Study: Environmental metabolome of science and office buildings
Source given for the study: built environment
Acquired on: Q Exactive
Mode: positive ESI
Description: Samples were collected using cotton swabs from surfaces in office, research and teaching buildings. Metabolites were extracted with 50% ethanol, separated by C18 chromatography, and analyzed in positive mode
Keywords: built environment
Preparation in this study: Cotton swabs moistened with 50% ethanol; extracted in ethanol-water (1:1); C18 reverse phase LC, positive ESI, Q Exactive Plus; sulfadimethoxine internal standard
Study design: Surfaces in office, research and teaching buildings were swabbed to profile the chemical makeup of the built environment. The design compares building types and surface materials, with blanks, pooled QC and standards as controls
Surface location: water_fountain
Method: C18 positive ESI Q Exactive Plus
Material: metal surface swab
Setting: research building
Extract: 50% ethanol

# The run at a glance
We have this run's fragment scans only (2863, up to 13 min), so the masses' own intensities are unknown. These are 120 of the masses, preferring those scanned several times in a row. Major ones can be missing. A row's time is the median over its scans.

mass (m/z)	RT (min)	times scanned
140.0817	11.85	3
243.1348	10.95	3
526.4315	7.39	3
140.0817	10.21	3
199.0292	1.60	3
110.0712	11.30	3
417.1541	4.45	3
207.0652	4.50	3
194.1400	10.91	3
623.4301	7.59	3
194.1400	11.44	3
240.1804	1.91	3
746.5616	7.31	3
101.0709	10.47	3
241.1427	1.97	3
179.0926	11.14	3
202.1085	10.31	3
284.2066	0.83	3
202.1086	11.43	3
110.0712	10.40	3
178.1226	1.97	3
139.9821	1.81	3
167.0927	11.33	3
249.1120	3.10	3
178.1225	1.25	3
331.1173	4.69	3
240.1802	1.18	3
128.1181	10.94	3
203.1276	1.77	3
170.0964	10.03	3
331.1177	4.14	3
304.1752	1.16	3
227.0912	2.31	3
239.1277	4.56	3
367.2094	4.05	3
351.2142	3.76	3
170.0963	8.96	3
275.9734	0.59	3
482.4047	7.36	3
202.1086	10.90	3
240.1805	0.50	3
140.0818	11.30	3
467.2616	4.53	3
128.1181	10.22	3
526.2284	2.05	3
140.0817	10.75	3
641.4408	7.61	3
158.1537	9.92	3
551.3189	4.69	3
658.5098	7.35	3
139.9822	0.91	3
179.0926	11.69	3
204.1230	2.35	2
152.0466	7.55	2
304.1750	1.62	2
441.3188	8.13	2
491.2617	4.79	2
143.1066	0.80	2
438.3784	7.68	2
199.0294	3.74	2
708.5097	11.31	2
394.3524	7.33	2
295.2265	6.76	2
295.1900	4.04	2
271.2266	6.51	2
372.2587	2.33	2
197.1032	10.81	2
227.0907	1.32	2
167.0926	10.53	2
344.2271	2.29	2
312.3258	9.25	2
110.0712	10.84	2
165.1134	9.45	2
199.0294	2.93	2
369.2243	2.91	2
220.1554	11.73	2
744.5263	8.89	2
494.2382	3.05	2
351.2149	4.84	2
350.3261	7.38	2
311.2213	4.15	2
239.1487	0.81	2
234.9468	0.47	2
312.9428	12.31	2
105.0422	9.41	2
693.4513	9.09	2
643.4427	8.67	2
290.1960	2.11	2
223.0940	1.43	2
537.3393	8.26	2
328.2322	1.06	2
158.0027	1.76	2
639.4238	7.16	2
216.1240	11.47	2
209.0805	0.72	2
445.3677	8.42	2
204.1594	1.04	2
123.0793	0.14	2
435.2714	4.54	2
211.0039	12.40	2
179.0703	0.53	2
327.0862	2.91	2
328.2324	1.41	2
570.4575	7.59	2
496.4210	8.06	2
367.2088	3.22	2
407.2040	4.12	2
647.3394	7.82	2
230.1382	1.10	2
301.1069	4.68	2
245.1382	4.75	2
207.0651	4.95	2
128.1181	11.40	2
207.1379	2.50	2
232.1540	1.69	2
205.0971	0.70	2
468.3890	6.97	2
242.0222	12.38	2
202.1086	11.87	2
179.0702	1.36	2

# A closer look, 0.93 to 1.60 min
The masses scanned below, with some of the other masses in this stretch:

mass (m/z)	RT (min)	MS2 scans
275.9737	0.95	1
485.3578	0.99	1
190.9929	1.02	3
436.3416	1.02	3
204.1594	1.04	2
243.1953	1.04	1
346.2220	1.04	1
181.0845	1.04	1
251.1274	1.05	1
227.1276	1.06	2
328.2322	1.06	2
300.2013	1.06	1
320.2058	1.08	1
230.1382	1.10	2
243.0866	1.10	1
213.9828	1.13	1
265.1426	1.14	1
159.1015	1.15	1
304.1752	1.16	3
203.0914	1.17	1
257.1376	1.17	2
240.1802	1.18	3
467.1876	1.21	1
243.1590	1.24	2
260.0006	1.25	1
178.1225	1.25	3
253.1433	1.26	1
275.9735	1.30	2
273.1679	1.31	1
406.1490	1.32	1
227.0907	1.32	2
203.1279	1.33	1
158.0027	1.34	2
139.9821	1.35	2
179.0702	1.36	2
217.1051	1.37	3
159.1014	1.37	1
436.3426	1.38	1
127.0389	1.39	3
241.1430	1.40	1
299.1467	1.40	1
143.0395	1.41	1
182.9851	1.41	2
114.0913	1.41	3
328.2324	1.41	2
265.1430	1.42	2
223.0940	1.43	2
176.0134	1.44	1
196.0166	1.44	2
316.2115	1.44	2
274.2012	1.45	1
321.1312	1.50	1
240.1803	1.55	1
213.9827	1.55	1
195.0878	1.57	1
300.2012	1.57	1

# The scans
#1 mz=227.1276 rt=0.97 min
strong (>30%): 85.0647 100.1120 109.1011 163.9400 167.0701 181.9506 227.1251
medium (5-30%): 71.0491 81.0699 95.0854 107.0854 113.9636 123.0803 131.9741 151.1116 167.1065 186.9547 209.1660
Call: Ion formula probably C12H19O4+. The call may need more than this one scan.
Peaks: 71.0491 C4H7O+; 81.0699 C6H9+; 85.0647 C5H9O+; 95.0854 C7H11+; 107.0854 C8H11+; 109.1011 C8H13+; 123.0803 C8H11O+; 151.1116 C10H15O+; 167.0701 C9H11O3+; 167.1065 C10H15O2+; 227.1251 precursor

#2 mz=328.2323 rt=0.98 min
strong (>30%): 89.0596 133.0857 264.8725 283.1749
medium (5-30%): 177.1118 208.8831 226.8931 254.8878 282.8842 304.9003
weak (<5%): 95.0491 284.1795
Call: Ion formula probably C14H34NO7+.
Ranked candidates for C14H30O7 [M+NH4]+: 28% CCOCCOCCOCCOCCOCCOCCO; 7% CCC(O)COCCOCCOCCOCCOCCO; 65% other
Peaks: 89.0596 C4H9O2+; 95.0491 C6H7O+; 133.0857 C6H13O3+; 177.1118 C8H17O4+; 283.1749 C12H27O7+

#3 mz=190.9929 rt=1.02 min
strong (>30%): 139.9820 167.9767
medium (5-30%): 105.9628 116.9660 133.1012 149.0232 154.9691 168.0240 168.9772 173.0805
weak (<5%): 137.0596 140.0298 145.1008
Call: Likely inorganic or metal-containing ion.

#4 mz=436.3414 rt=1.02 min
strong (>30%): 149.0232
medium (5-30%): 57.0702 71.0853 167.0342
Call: C26H46NO4+; most likely C26H42O4 as [M+NH4]+. No structure assigned.
Ranked candidates for C26H42O4 [M+NH4]+: 11% Dinonyl phthalate, CCCCCCCCCOC(=O)c1ccccc1C(=O)OCCCCCCCCC; 5% Octyl decyl phthalate, CCCCCCCCCCOC(=O)c1ccccc1C(=O)OCCCCCCCC; 4% 1-O-heptyl 2-O-undecyl benzene-1,2-dicarboxylate, CCCCCCCCCCCOC(=O)c1ccccc1C(=O)OCCCCCCC; 3% bis(2-ethylheptyl) benzene-1,2-dicarboxylate, CCCCCC(CC)COC(=O)c1ccccc1C(=O)OCC(CC)CCCCC; 77% other
Peaks: 57.0702 C4H9+; 71.0853 C5H11+; 149.0232 C8H5O3+; 167.0342 C8H7O4+

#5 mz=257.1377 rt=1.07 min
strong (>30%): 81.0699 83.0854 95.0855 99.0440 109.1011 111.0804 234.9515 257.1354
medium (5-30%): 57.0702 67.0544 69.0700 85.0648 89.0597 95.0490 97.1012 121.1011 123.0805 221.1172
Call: Precursor loses 2 H2O to 221.1172, C6H10O4 to 111.0804, C6H10O5 to 95.0855. Low-mass fragments fit 123.0805 C8H11O+, 111.0804 C7H11O+, 109.1011 C8H13+, 99.0440 C5H7O2+, 97.1012 C7H13+, 95.0855 C7H11+, 95.0490 C6H7O+, 89.0597 C4H9O2+, 85.0648 C5H9O+, 83.0854 C6H11+, 81.0699 C6H9+, 69.0700 C5H9+, 67.0544 C5H7+, 57.0702 C4H9+. Commonly read as 89.0597 (polyethylene glycol unit), though other structures fit.

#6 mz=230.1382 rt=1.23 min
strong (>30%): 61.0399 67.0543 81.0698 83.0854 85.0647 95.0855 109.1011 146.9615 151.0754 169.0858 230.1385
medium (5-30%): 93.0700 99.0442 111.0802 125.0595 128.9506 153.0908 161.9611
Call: C11H20NO4+; most likely C11H16O4 as [M+NH4]+. No structure assigned.
Peaks: 67.0543 C5H7+; 81.0698 C6H9+; 83.0854 C6H11+; 85.0647 C5H9O+; 93.0700 C7H9+; 95.0855 C7H11+; 99.0442 C5H7O2+; 109.1011 C8H13+; 111.0802 C7H11O+; 125.0595 C7H9O2+; 151.0754 C9H11O2+; 153.0908 C9H13O2+; 169.0858 C9H13O3+; 230.1385 precursor

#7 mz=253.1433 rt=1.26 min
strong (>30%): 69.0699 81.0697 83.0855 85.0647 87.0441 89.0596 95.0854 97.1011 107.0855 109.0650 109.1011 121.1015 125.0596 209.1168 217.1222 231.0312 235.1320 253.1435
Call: The ion is C14H21O4+.
Peaks: 69.0699 C5H9+; 81.0697 C6H9+; 83.0855 C6H11+; 85.0647 C5H9O+; 87.0441 C4H7O2+; 95.0854 C7H11+; 97.1011 C7H13+; 107.0855 C8H11+; 109.0650 C7H9O+; 109.1011 C8H13+; 125.0596 C7H9O2+; 209.1168 C12H17O3+; 217.1222 C14H17O2+; 235.1320 C14H19O3+; 253.1435 precursor

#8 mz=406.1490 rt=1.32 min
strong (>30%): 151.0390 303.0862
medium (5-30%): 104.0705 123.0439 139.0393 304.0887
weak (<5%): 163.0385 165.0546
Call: C20H24NO8+; most likely C20H23NO8 as [M+H]+. No structure assigned. Likely class: Flavonoids.
Ranked candidates for C20H23NO8 [M+H]+: 20% O=C(O)CCCNCc1c(O)cc(O)c2c1OC(c1ccc(O)c(O)c1)C(O)C2 (in silico); 80% other
Peaks: 104.0705 C4H10NO2+; 123.0439 C7H7O2+; 139.0393 C7H7O3+; 151.0390 C8H7O3+; 163.0385 C9H7O3+; 165.0546 C9H9O3+; 303.0862 C16H15O6+

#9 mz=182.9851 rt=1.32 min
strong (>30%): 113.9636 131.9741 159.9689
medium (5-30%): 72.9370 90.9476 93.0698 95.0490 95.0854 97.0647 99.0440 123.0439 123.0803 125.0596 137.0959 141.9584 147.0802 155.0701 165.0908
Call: Likely iron adduct ion: FeC5H7N2O2+. This scan alone may not settle the call.

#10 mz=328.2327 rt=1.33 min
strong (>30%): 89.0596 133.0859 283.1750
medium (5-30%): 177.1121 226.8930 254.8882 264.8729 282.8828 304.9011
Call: Ion formula probably C14H34NO7+.
Ranked candidates for C14H30O7 [M+NH4]+: 28% CCOCCOCCOCCOCCOCCOCCO; 7% CCC(O)COCCOCCOCCOCCOCCO; 65% other
Peaks: 89.0596 C4H9O2+; 133.0859 C6H13O3+; 177.1121 C8H17O4+; 283.1750 C12H27O7+

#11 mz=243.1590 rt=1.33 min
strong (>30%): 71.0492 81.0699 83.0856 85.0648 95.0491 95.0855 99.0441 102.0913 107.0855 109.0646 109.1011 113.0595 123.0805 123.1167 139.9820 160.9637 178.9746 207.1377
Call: Ion formula probably C13H23O4+.
Peaks: 71.0492 C4H7O+; 81.0699 C6H9+; 83.0856 C6H11+; 85.0648 C5H9O+; 95.0491 C6H7O+; 95.0855 C7H11+; 99.0441 C5H7O2+; 107.0855 C8H11+; 109.0646 C7H9O+; 109.1011 C8H13+; 113.0595 C6H9O2+; 123.0805 C8H11O+; 123.1167 C9H15+; 207.1377 C13H19O2+

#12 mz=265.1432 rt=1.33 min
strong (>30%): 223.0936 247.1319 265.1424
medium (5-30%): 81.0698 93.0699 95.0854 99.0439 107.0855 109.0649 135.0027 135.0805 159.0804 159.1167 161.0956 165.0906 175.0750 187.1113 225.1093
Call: C15H21O4+; most likely C15H20O4 as [M+H]+. No structure assigned.
Peaks: 81.0698 C6H9+; 93.0699 C7H9+; 95.0854 C7H11+; 99.0439 C5H7O2+; 107.0855 C8H11+; 109.0649 C7H9O+; 135.0805 C9H11O+; 159.0804 C11H11O+; 159.1167 C12H15+; 161.0956 C11H13O+; 165.0906 C10H13O2+; 175.0750 C11H11O2+; 187.1113 C13H15O+; 247.1319 C15H19O3+; 265.1424 precursor

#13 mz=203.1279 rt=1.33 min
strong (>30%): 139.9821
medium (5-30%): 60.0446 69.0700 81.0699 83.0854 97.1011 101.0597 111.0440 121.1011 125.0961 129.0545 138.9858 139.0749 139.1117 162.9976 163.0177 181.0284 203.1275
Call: C10H19O4+; most likely C10H18O4 as [M+H]+. No structure assigned.

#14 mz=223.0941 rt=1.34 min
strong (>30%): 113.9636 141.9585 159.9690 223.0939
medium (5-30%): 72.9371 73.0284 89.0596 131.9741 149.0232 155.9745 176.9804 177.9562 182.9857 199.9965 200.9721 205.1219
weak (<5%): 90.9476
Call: The ion is C10H16NaO4+. Another ion of the same compound would help confirm this. Some main peaks are unassigned, so the spectrum may be mixed.

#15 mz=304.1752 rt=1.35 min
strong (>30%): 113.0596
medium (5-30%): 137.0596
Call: Likely C=C(C)C(=O)OCCOCCOCCOC(=O)C(=C)C (C14H22O6, [M+NH4]+). Likely class: Carboxylic acids and derivatives.
Ranked candidates for C14H22O6 [M+NH4]+: 76% C=C(C)C(=O)OCCOCCOCCOC(=O)C(=C)C; 24% other
Peaks: 113.0596 C6H9O2+ (*CCOC(=O)C(=C)C); 137.0596 C8H9O2+

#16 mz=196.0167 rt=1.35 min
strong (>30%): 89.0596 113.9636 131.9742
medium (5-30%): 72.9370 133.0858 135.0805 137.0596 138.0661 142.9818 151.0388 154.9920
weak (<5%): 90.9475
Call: Likely iron adduct ion: FeC6H10N3O+.

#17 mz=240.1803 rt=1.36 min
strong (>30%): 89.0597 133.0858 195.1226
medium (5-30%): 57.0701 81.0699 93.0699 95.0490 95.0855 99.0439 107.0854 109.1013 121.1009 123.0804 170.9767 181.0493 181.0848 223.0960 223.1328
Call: C10H26NO5+; most likely C10H22O5 as [M+NH4]+. No structure assigned. This scan alone may not settle the call.
Peaks: 57.0701 C4H9+; 81.0699 C6H9+; 89.0597 C4H9O2+; 93.0699 C7H9+; 95.0490 C6H7O+; 95.0855 C7H11+; 99.0439 C5H7O2+; 107.0854 C8H11+; 109.1013 C8H13+; 123.0804 C8H11O+; 195.1226 C8H19O5+

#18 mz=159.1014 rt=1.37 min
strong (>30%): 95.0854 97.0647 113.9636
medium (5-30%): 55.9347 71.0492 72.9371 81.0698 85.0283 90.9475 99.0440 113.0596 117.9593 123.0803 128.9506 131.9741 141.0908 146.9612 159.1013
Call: C8H15O3+; most likely C8H14O3 as [M+H]+. No structure assigned.
Peaks: 71.0492 C4H7O+; 81.0698 C6H9+; 85.0283 C4H5O2+; 95.0854 C7H11+; 97.0647 C6H9O+; 99.0440 C5H7O2+; 113.0596 C6H9O2+; 123.0803 C8H11O+; 141.0908 C8H13O2+; 159.1013 precursor

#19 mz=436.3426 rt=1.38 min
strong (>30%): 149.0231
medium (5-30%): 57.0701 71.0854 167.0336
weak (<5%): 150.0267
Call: C26H46NO4+; most likely C26H42O4 as [M+NH4]+. No structure assigned.
Ranked candidates for C26H42O4 [M+NH4]+: 11% Dinonyl phthalate, CCCCCCCCCOC(=O)c1ccccc1C(=O)OCCCCCCCCC; 5% Octyl decyl phthalate, CCCCCCCCCCOC(=O)c1ccccc1C(=O)OCCCCCCCC; 4% 1-O-heptyl 2-O-undecyl benzene-1,2-dicarboxylate, CCCCCCCCCCCOC(=O)c1ccccc1C(=O)OCCCCCCC; 3% bis(2-ethylheptyl) benzene-1,2-dicarboxylate, CCCCCC(CC)COC(=O)c1ccccc1C(=O)OCC(CC)CCCCC; 77% other
Peaks: 57.0701 C4H9+; 71.0854 C5H11+; 149.0231 C8H5O3+; 167.0336 C8H7O4+

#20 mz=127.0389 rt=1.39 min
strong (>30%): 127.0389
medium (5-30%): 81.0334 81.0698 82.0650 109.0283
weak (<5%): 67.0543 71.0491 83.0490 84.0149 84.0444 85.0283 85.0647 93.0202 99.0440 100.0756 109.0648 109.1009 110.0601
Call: The ion is C6H7O3+.

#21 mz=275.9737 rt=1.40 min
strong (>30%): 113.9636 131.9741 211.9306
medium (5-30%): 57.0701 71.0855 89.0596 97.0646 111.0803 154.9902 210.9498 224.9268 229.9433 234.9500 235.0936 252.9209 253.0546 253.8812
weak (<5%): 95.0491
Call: Likely inorganic or metal-containing ion.

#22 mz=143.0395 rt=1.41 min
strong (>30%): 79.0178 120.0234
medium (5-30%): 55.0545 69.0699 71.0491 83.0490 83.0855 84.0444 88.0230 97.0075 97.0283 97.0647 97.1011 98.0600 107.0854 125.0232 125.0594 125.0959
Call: Low-mass fragments fit 98.0600 C5H8NO+, 97.0647 C6H9O+, 84.0444 C4H6NO+, 83.0490 C5H7O+, 71.0491 C4H7O+, 69.0699 C5H9+.

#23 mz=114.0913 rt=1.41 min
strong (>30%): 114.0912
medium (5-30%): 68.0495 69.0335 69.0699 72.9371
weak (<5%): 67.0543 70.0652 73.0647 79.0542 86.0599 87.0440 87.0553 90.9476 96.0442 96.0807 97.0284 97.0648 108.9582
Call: C6H12NO+; most likely C6H11NO as [M+H]+. No structure assigned.
Ranked candidates: 45% Caprolactam, OC1=NCCCCC1 as [M+H]+; 4% Aminocaproic acid, NCCCCCC(=O)O as [M+H-H2O]+; 51% other
Peaks: 67.0543 C5H7+; 68.0495 C4H6N+; 69.0335 C4H5O+; 69.0699 C5H9+; 70.0652 C4H8N+; 73.0647 C4H9O+; 79.0542 C6H7+; 86.0599 C4H8NO+; 96.0807 C6H10N+; 97.0648 C6H9O+; 114.0912 precursor

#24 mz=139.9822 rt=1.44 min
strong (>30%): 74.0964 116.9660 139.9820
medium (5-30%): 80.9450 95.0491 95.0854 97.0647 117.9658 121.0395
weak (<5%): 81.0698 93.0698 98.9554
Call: No confident match or formula.

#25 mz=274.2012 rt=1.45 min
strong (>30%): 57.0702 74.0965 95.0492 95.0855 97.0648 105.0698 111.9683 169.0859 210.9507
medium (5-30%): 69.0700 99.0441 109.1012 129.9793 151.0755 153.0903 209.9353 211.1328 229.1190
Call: Ion formula probably C14H28NO4+.
Peaks: 57.0702 C4H9+; 69.0700 C5H9+; 74.0965 C4H12N+; 95.0492 C6H7O+; 95.0855 C7H11+; 97.0648 C6H9O+; 99.0441 C5H7O2+; 105.0698 C8H9+; 109.1012 C8H13+; 211.1328 C12H19O3+

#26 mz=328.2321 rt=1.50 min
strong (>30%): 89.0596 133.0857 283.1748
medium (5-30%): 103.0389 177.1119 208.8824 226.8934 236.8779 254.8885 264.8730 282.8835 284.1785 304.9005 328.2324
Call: Tentatively CCOCCOCCOCCOCCOCCOCCO (C14H30O7, [M+NH4]+). Likely class: Organooxygen compounds.
Ranked candidates for C14H30O7 [M+NH4]+: 59% CCOCCOCCOCCOCCOCCOCCO; 41% other
Peaks: 89.0596 C4H9O2+; 103.0389 C4H7O3+; 133.0857 C6H13O3+; 177.1119 C8H17O4+; 283.1748 C12H27O7+; 328.2324 precursor

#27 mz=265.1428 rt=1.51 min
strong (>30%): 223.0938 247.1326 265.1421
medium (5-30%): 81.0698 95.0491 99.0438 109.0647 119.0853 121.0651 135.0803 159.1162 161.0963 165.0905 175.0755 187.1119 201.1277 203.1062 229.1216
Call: C15H21O4+; most likely C15H20O4 as [M+H]+. No structure assigned.
Peaks: 81.0698 C6H9+; 95.0491 C6H7O+; 99.0438 C5H7O2+; 109.0647 C7H9O+; 119.0853 C9H11+; 121.0651 C8H9O+; 135.0803 C9H11O+; 159.1162 C12H15+; 161.0963 C11H13O+; 165.0905 C10H13O2+; 175.0755 C11H11O2+; 187.1119 C13H15O+; 201.1277 C14H17O+; 203.1062 C13H15O2+; 229.1216 C15H17O2+; 247.1326 C15H19O3+; 265.1421 precursor

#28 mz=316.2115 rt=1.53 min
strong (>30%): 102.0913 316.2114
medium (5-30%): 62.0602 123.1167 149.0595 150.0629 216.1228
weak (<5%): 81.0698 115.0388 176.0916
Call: C16H30NO5+; most likely C16H29NO5 as [M+H]+. No structure assigned.
Ranked candidates for C16H29NO5 [M+H]+: 19% COC(=O)CCC(=O)OCCN1C(C)(C)CC(O)CC1(C)C; 6% COC(=O)CCC(=O)OC1CC(C)(C)N(CCO)C(C)(C)C1 (in silico); 75% other
Peaks: 62.0602 C2H8NO+; 81.0698 C6H9+; 102.0913 C5H12NO+; 115.0388 C5H7O3+; 123.1167 C9H15+; 149.0595 C9H9O2+; 176.0916 C7H14NO4+; 216.1228 C10H18NO4+; 316.2114 precursor

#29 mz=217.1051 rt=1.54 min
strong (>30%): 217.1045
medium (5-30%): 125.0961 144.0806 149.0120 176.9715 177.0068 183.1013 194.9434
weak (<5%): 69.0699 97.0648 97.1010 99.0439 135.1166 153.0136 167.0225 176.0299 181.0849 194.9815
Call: Precursor loses 2 H2O to 181.0849. Low-mass fragments fit 99.0439 C5H7O2+, 97.1010 C7H13+, 97.0648 C6H9O+, 69.0699 C5H9+.

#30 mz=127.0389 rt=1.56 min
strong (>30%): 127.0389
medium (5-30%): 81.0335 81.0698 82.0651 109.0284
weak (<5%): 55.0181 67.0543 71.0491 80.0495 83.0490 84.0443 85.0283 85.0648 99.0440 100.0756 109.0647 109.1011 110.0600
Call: The ion is C6H7O3+.

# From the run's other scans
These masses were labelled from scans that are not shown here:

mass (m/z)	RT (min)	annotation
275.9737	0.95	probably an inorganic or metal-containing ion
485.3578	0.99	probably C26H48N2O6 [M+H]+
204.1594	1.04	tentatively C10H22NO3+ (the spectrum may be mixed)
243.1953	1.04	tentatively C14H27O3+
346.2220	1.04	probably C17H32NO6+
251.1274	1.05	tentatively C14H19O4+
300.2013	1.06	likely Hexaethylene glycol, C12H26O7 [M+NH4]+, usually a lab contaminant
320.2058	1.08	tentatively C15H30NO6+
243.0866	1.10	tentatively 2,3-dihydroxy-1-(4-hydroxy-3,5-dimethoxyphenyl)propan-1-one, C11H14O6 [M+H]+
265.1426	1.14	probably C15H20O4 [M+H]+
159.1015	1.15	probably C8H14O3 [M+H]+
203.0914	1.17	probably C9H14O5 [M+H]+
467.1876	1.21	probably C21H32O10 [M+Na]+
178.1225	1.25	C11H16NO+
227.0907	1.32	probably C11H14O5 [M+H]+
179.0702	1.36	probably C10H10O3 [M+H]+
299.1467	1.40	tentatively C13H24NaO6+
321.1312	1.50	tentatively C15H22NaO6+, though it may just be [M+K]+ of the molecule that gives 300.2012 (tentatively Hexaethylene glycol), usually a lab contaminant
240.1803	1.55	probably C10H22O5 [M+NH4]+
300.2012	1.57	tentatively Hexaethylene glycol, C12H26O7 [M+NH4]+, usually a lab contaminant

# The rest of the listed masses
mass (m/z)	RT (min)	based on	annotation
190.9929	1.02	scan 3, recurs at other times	probably an inorganic or metal-containing ion (perhaps background, or a peak's tail)
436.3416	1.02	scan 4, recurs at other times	probably C26H42O4 [M+NH4]+ (perhaps background, or a peak's tail)
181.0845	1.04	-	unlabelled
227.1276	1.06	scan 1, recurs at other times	tentatively C12H19O4+ (perhaps background, or a peak's tail)
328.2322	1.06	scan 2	tentatively C14H34NO7+
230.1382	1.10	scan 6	probably C11H16O4 [M+NH4]+
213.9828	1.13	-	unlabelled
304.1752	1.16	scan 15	likely C=C(C)C(=O)OCCOCCOCCOC(=O)C(=C)C, C14H22O6 [M+NH4]+, usually a lab contaminant
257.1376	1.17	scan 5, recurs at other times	unlabelled (perhaps background, or a peak's tail)
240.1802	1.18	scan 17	probably C10H22O5 [M+NH4]+
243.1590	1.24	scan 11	tentatively C13H23O4+
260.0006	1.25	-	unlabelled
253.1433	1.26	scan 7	C14H21O4+
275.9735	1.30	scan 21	probably an inorganic or metal-containing ion
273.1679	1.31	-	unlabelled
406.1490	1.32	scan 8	probably C20H23NO8 [M+H]+
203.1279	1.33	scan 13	probably C10H18O4 [M+H]+
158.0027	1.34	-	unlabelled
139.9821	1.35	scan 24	unlabelled
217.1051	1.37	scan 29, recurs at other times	unlabelled (perhaps background, or a peak's tail)
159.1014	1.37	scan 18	probably C8H14O3 [M+H]+
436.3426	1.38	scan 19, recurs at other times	probably C26H42O4 [M+NH4]+ (perhaps background, or a peak's tail)
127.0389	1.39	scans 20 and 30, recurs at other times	probably C6H7O3+ (perhaps background, or a peak's tail)
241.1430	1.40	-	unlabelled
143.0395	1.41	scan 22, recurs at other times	unlabelled (perhaps background, or a peak's tail)
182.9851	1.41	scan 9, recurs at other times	probably an iron adduct ion (perhaps background, or a peak's tail)
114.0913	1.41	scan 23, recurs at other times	probably C6H11NO [M+H]+ (perhaps background, or a peak's tail)
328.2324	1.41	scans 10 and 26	tentatively CCOCCOCCOCCOCCOCCOCCO, C14H30O7 [M+NH4]+, usually a lab contaminant
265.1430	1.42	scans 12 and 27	probably C15H20O4 [M+H]+
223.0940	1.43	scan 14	probably C10H16NaO4+ (the spectrum may be mixed)
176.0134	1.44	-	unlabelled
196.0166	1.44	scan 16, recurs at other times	probably an iron adduct ion (perhaps background, or a peak's tail)
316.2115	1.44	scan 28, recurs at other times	probably C16H29NO5 [M+H]+ (perhaps background, or a peak's tail)
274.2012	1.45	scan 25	tentatively C14H28NO4+
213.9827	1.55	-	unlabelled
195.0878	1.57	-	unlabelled